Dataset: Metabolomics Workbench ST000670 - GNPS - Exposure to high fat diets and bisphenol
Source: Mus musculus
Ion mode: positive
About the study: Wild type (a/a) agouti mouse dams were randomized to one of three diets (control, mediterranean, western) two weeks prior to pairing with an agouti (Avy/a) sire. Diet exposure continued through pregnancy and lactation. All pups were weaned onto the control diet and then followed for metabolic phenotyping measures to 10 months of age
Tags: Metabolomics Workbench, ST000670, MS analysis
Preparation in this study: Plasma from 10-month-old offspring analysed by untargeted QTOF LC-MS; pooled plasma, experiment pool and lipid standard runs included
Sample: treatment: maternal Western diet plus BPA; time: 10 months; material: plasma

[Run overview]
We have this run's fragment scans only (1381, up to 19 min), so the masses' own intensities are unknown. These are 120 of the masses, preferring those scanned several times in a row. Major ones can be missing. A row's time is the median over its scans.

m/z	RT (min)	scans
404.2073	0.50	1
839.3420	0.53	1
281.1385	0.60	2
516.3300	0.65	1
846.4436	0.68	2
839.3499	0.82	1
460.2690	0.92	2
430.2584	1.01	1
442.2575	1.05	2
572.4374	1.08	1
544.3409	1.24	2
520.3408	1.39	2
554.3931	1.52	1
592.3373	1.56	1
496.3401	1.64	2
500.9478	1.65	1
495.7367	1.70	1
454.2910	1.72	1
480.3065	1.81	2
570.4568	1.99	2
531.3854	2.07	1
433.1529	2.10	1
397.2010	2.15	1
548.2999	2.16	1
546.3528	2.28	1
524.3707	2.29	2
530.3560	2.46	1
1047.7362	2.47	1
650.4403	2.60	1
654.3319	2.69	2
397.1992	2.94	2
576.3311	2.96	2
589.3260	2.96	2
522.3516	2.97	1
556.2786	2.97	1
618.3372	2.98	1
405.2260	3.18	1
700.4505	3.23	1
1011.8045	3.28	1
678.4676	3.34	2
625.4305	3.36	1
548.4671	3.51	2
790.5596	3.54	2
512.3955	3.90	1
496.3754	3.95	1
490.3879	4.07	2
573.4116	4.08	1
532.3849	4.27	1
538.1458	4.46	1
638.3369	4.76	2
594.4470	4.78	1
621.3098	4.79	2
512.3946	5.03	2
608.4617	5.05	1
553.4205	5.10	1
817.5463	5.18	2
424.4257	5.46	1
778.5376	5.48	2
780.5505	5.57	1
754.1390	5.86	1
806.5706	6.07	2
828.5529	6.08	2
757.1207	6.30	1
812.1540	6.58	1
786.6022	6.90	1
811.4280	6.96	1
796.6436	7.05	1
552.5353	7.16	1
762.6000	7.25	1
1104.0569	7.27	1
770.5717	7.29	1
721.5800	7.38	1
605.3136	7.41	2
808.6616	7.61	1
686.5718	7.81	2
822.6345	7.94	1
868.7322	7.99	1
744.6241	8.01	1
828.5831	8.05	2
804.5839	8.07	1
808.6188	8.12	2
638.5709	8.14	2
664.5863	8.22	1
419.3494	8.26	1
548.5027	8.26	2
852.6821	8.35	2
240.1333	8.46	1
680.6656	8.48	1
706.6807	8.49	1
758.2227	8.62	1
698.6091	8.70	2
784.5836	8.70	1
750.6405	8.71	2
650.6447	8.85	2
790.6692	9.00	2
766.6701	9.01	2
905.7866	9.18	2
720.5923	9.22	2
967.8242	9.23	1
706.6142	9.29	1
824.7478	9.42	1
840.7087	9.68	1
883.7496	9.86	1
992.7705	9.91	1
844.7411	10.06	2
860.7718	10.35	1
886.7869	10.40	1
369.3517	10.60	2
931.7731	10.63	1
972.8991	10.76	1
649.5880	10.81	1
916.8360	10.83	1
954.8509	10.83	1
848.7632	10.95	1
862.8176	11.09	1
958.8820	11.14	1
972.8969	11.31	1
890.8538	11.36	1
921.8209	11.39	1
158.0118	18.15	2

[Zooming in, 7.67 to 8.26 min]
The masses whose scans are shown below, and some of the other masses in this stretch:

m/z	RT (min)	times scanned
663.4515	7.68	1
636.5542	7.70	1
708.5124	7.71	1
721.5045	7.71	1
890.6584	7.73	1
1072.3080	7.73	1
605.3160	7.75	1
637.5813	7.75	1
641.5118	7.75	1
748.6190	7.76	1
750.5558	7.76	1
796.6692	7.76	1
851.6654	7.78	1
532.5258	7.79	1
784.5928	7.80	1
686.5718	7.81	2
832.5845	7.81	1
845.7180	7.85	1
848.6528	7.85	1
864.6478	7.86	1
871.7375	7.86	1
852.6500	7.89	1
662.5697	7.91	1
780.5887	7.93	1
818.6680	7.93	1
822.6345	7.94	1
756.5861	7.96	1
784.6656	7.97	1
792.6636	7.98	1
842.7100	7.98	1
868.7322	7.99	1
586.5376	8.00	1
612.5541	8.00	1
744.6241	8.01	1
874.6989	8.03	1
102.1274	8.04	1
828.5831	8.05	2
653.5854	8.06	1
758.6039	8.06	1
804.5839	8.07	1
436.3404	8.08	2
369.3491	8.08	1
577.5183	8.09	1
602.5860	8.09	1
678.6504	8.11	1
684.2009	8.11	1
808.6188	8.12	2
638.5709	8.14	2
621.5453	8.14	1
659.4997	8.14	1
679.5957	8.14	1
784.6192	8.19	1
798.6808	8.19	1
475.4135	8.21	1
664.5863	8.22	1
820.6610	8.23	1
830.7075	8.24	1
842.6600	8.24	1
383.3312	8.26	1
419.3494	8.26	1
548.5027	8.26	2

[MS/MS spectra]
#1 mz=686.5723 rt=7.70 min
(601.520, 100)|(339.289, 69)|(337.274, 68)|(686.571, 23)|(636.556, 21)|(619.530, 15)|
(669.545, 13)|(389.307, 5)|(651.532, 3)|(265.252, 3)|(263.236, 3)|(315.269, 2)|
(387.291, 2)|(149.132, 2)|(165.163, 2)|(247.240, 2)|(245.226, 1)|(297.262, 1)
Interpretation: Tentative composition C43H76NO5+. Class: Glycerolipids.
Assigned peaks: 337.274 C21H37O3+; 339.289 C21H39O3+; 389.307 C25H41O3+; 601.520 C39H69O4+ loss of C4H7NO; 619.530 C39H71O5+ loss of C4H5N; 636.556 C39H74NO5+ loss of C4H2; 669.545 C43H73O5+ loss of NH3; 686.571 precursor

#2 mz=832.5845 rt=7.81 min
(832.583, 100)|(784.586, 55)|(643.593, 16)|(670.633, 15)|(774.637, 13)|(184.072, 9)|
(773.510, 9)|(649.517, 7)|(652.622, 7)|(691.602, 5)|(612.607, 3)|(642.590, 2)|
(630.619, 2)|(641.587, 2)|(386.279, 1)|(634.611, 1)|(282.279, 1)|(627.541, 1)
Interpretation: Tentative composition C46H84NNaO8P+. This scan alone may not settle the call.
Assigned peaks: 652.622 C41H82NO4+; 773.510 C43H75NaO8P+ loss of C3H9N; 832.583 precursor

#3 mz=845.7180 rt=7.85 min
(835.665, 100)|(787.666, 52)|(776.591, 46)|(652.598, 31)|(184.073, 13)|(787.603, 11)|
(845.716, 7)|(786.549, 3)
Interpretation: Tentative composition C48H97N2O9+. This scan alone may not settle the call. Much of the strong signal is not assigned to this ion.

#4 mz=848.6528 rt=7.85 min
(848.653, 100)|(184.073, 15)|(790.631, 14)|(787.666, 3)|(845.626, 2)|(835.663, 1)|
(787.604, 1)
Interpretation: Lipid: PC O-42:6 (C50H90NO7P, [M+H]+).
Assigned peaks: 184.073 C5H15NO4P+; 787.604 C48H84O6P+ loss of C2H7NO; 848.653 precursor

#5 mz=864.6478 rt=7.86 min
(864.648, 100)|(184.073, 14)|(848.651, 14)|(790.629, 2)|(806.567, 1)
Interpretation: Likely formula C50H90NO8P ([M+H]+, ion C50H91NO8P+).

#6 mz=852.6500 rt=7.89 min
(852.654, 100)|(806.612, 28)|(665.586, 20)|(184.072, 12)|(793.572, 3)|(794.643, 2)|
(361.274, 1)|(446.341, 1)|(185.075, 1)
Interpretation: Likely formula C49H90NO8P ([M+H]+, ion C49H91NO8P+).
Assigned peaks: 184.072 C5H15NO4P+; 361.274 C23H37O3+; 793.572 C46H82O8P+ loss of C3H9N; 794.643 C47H89NO6P+ loss of C2H2O2; 806.612 C47H85NO7P+ loss of C2H6O; 852.654 precursor

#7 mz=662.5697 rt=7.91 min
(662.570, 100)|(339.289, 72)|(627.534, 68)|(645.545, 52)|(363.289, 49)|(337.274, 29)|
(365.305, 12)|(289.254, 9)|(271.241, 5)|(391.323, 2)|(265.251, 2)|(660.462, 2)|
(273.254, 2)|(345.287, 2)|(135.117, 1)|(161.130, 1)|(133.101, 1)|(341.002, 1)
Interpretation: [M+NH4]+ of DG 38:4, C41H72O5 (rule-based lipid annotation).
Assigned peaks: 271.241 C20H31+; 289.254 C20H33O+; 337.274 C21H37O3+; 339.289 C21H39O3+; 363.289 C23H39O3+; 365.305 C23H41O3+; 627.534 C41H71O4+ loss of H2O + NH3; 645.545 C41H73O5+ loss of NH3; 662.570 precursor

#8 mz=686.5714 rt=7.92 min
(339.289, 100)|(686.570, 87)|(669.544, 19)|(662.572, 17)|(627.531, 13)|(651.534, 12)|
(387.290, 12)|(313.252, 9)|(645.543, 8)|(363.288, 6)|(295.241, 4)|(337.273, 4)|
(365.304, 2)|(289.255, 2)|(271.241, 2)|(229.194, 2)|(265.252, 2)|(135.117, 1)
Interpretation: DG 40:6, C43H72O5, [M+NH4]+; diacylglycerol by its class-specific fragments.
Assigned peaks: 295.241 C22H31+; 313.252 C22H33O+; 339.289 C21H39O3+; 363.288 C23H39O3+; 387.290 C25H39O3+; 627.531 C41H71O4+ loss of C2H5NO; 645.543 C41H73O5+ loss of C2H3N; 651.534 C43H71O4+ loss of H2O + NH3; 669.544 C43H73O5+ loss of NH3; 686.570 precursor

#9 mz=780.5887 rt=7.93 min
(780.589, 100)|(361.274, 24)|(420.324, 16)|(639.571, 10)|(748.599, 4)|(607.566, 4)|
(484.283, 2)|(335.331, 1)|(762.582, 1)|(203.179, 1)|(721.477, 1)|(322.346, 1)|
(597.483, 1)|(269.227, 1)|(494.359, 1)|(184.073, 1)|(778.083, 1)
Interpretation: Ion formula C45H83NO7P+; adduct and structure open. Class: Glycerophospholipids.
Assigned peaks: 335.331 C23H43O+; 361.274 C23H37O3+; 484.283 C25H43NO6P+; 607.566 C39H75O4+; 639.571 C43H75O3+; 762.582 C45H81NO6P+ loss of H2O; 780.589 precursor

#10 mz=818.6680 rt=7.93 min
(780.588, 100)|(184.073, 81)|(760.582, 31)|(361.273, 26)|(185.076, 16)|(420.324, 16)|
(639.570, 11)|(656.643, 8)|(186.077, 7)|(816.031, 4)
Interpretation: [M+H]+ of PC 38:0, C46H92NO8P (rule-based lipid annotation).
Assigned peaks: 184.073 C5H15NO4P+; 361.273 C23H37O3+; 639.570 C43H75O3+; 760.582 C42H83NO8P+ loss of C4H10

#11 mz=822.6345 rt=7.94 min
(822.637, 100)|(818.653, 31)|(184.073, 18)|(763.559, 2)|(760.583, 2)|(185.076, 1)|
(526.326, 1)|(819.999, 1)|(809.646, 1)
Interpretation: Tentative composition C48H89NO7P+.

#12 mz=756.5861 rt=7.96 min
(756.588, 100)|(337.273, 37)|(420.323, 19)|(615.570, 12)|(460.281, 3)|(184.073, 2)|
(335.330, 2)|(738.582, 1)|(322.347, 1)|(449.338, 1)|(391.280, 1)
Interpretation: Ion formula C43H83NO7P+; adduct and structure open. Class: Glycerophospholipids.
Assigned peaks: 184.073 C5H15NO4P+; 335.330 C23H43O+; 337.273 C21H37O3+; 420.323 C22H47NO4P+; 460.281 C23H43NO6P+; 615.570 C41H75O3+; 756.588 precursor

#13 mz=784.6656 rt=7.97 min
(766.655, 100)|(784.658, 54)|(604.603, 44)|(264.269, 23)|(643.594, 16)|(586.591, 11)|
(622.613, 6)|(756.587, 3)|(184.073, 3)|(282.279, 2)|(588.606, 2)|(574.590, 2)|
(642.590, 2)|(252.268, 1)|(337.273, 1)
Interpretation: C46H89NO8, [M+H]+: HexCer 18:1;O2/22:0 or an isomer (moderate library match).
Assigned peaks: 252.268 C17H34N+; 264.269 C18H34N+; 282.279 C18H36NO+; 766.655 C46H88NO7+ loss of H2O; 784.658 precursor

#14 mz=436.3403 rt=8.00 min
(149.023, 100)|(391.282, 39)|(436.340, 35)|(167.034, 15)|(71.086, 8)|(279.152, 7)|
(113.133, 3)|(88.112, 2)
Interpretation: Likely formula C26H42O4 ([M+NH4]+, ion C26H46NO4+). Class: Benzene and substituted derivatives. This scan alone may not settle the call.
Assigned peaks: 71.086 C5H11+; 149.023 C8H5O3+; 167.034 C8H7O4+; 391.282 C24H39O4+ loss of C2H7N; 436.340 precursor

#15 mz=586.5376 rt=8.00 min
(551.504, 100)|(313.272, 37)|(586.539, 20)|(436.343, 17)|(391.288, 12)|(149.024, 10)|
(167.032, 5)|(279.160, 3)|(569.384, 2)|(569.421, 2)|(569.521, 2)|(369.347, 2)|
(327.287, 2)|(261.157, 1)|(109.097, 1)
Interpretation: Lipid: DG 16:0_16:0 (C35H68O5, [M+NH4]+).
Assigned peaks: 313.272 C19H37O3+; 551.504 C35H67O4+ loss of H2O + NH3; 586.539 precursor

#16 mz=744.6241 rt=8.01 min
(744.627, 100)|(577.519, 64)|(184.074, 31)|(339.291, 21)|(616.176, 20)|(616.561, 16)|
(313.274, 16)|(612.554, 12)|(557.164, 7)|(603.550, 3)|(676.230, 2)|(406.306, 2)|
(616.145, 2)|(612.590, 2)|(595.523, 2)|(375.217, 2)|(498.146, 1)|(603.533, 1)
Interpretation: Tentative formulas, best first: C43H87NO6P+ 0.45. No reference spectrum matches.

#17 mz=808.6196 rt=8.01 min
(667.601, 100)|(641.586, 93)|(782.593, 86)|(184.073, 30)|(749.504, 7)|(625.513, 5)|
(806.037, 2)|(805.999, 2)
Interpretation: Tentative composition C47H87NO7P+. This scan alone may not settle the call.
Assigned peaks: 184.073 C5H15NO4P+; 625.513 C34H74O7P+; 641.586 C43H77O3+; 667.601 C45H79O3+

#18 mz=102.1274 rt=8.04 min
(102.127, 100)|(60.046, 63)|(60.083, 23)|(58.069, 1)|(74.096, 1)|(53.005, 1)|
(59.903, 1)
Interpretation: Tentative composition C6H16N+.

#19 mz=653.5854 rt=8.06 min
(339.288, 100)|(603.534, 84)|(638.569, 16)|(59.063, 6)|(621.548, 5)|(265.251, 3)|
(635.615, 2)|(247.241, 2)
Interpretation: Likely formula C39H73NO5 ([M+NH4]+, ion C39H77N2O5+).

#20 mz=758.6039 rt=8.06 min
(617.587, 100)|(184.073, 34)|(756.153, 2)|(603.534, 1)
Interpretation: Tentative composition C43H85NO7P+. Class: Glycerophospholipids.
Assigned peaks: 184.073 C5H15NO4P+; 617.587 C41H77O3+

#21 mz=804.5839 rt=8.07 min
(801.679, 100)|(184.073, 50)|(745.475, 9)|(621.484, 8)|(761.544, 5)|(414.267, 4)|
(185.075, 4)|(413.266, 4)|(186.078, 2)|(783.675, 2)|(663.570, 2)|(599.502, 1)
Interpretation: Ion formula C47H83NO7P+; adduct and structure open.

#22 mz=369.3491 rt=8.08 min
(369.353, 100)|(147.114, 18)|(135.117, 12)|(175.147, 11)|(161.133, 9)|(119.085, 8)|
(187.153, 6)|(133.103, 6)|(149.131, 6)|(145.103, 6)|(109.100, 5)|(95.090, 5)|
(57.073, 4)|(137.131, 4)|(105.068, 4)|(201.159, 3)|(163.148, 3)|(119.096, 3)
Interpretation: Ion formula C27H45+; adduct and structure open. This scan alone may not settle the call.

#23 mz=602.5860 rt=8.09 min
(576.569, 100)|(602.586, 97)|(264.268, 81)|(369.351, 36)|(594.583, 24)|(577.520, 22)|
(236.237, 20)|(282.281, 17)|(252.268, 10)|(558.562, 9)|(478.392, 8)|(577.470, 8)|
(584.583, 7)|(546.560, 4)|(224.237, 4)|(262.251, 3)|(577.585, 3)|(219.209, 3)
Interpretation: Ion formula C40H76NO2+; adduct and structure open. Class: Sphingolipids.
Assigned peaks: 236.237 C16H30N+; 252.268 C17H34N+; 264.268 C18H34N+; 282.281 C18H36NO+; 546.560 C37H72NO+ loss of C3H4O; 558.562 C38H72NO+ loss of C2H4O; 576.569 C38H74NO2+ loss of C2H2; 602.586 precursor

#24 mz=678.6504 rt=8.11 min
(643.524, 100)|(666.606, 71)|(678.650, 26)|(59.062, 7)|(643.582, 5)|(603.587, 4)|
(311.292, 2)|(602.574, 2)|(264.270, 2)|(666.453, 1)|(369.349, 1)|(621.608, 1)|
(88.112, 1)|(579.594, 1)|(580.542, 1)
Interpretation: Likely inorganic or metal-containing ion.

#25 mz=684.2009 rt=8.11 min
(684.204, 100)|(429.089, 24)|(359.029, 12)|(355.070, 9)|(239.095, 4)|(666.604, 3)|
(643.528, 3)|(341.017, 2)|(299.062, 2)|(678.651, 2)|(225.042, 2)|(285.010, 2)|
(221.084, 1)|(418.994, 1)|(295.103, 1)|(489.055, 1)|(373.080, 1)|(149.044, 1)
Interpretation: Likely siloxane background ion.

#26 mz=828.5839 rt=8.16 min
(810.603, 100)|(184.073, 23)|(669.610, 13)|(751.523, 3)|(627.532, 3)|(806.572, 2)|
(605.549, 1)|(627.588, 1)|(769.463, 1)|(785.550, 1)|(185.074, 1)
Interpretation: Tentative composition C47H84NNaO7P+. Another ion of the same compound would help confirm this. Much of the strong signal is not assigned to this ion.

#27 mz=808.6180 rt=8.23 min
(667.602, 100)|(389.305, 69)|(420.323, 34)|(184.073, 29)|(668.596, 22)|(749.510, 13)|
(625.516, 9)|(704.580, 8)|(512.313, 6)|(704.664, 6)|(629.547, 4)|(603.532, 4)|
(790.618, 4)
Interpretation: Ion formula C47H87NO7P+; adduct and structure open. Class: Glycerophospholipids.
Assigned peaks: 184.073 C5H15NO4P+; 389.305 C25H41O3+; 512.313 C27H47NO6P+; 667.602 C45H79O3+; 668.596 C44H78NO3+

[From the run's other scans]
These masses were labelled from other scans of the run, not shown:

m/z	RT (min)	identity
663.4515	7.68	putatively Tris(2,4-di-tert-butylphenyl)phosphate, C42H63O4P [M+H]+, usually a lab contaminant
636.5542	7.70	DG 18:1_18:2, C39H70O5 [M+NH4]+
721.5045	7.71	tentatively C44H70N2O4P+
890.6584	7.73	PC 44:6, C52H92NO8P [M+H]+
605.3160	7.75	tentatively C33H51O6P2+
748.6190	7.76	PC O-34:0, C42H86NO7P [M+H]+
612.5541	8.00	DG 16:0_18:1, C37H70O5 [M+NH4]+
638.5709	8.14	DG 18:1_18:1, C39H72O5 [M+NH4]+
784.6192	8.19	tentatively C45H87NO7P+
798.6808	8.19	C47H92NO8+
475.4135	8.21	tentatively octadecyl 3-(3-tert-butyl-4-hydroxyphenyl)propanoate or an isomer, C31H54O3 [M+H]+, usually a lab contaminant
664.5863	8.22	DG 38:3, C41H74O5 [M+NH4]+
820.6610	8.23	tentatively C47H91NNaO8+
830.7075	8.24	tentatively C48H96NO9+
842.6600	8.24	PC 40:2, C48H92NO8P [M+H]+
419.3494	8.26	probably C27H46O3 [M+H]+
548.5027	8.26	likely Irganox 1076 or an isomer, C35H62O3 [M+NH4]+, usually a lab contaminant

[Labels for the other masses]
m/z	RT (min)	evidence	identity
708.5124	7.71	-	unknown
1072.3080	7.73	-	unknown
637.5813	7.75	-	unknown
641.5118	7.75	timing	probably [M+Na]+ of the molecule that gives 636.5542 (DG 18:1_18:2)
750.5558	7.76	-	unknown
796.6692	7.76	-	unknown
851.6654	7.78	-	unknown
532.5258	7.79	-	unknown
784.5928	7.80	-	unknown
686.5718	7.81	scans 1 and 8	DG 40:6, C43H72O5 [M+NH4]+
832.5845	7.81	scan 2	tentatively C46H84NNaO8P+
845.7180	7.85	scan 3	tentatively C48H97N2O9+ (the spectrum may be mixed)
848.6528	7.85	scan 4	PC O-42:6, C50H90NO7P [M+H]+
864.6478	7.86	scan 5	probably C50H90NO8P [M+H]+
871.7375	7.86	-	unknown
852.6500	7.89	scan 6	probably C49H90NO8P [M+H]+
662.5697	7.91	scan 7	DG 38:4, C41H72O5 [M+NH4]+
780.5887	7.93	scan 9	C45H83NO7P+
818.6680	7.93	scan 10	PC 38:0, C46H92NO8P [M+H]+
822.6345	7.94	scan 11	tentatively C48H89NO7P+
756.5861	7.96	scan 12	C43H83NO7P+
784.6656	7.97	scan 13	tentatively HexCer 18:1;O2/22:0 or an isomer, C46H89NO8 [M+H]+
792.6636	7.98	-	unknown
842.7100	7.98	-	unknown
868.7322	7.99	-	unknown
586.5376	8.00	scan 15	DG 16:0_16:0, C35H68O5 [M+NH4]+
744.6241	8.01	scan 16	unknown
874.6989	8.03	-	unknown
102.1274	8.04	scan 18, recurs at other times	tentatively C6H16N+ (perhaps background, or a peak's tail)
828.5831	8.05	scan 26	tentatively C47H84NNaO7P+ (the spectrum may be mixed)
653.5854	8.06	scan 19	probably C39H73NO5 [M+NH4]+
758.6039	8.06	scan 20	tentatively C43H85NO7P+
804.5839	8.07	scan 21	probably C47H83NO7P+
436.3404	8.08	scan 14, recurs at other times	probably C26H42O4 [M+NH4]+ (perhaps background, or a peak's tail)
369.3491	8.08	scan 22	probably C27H45+
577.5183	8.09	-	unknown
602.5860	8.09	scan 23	C40H76NO2+
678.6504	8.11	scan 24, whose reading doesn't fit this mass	unknown
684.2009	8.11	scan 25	probably a siloxane background ion
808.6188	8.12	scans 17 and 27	tentatively C47H87NO7P+
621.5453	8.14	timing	probably [M+H]+ of the molecule that gives 638.5709 (DG 18:1_18:1)
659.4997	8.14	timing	probably [M+K]+ of the molecule that gives 638.5709 (DG 18:1_18:1)
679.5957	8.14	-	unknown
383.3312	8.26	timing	probably [M+H-2H2O]+ of the molecule that gives 419.3494 (C27H46O3)

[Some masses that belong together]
- At 7.70 min, 2 masses probably come from one molecule, DG 18:1_18:2 (C39H70O5): 636.5542 [M+NH4]+ and 641.5118 [M+Na]+.
- At 8.14 min, 3 masses probably come from one molecule, DG 18:1_18:1 (C39H72O5): 638.5709 [M+NH4]+, 621.5453 [M+H]+ and 659.4997 [M+K]+.
- At 8.26 min, 2 masses probably come from one molecule, C27H46O3: 419.3494 [M+H]+ and 383.3312 [M+H-2H2O]+.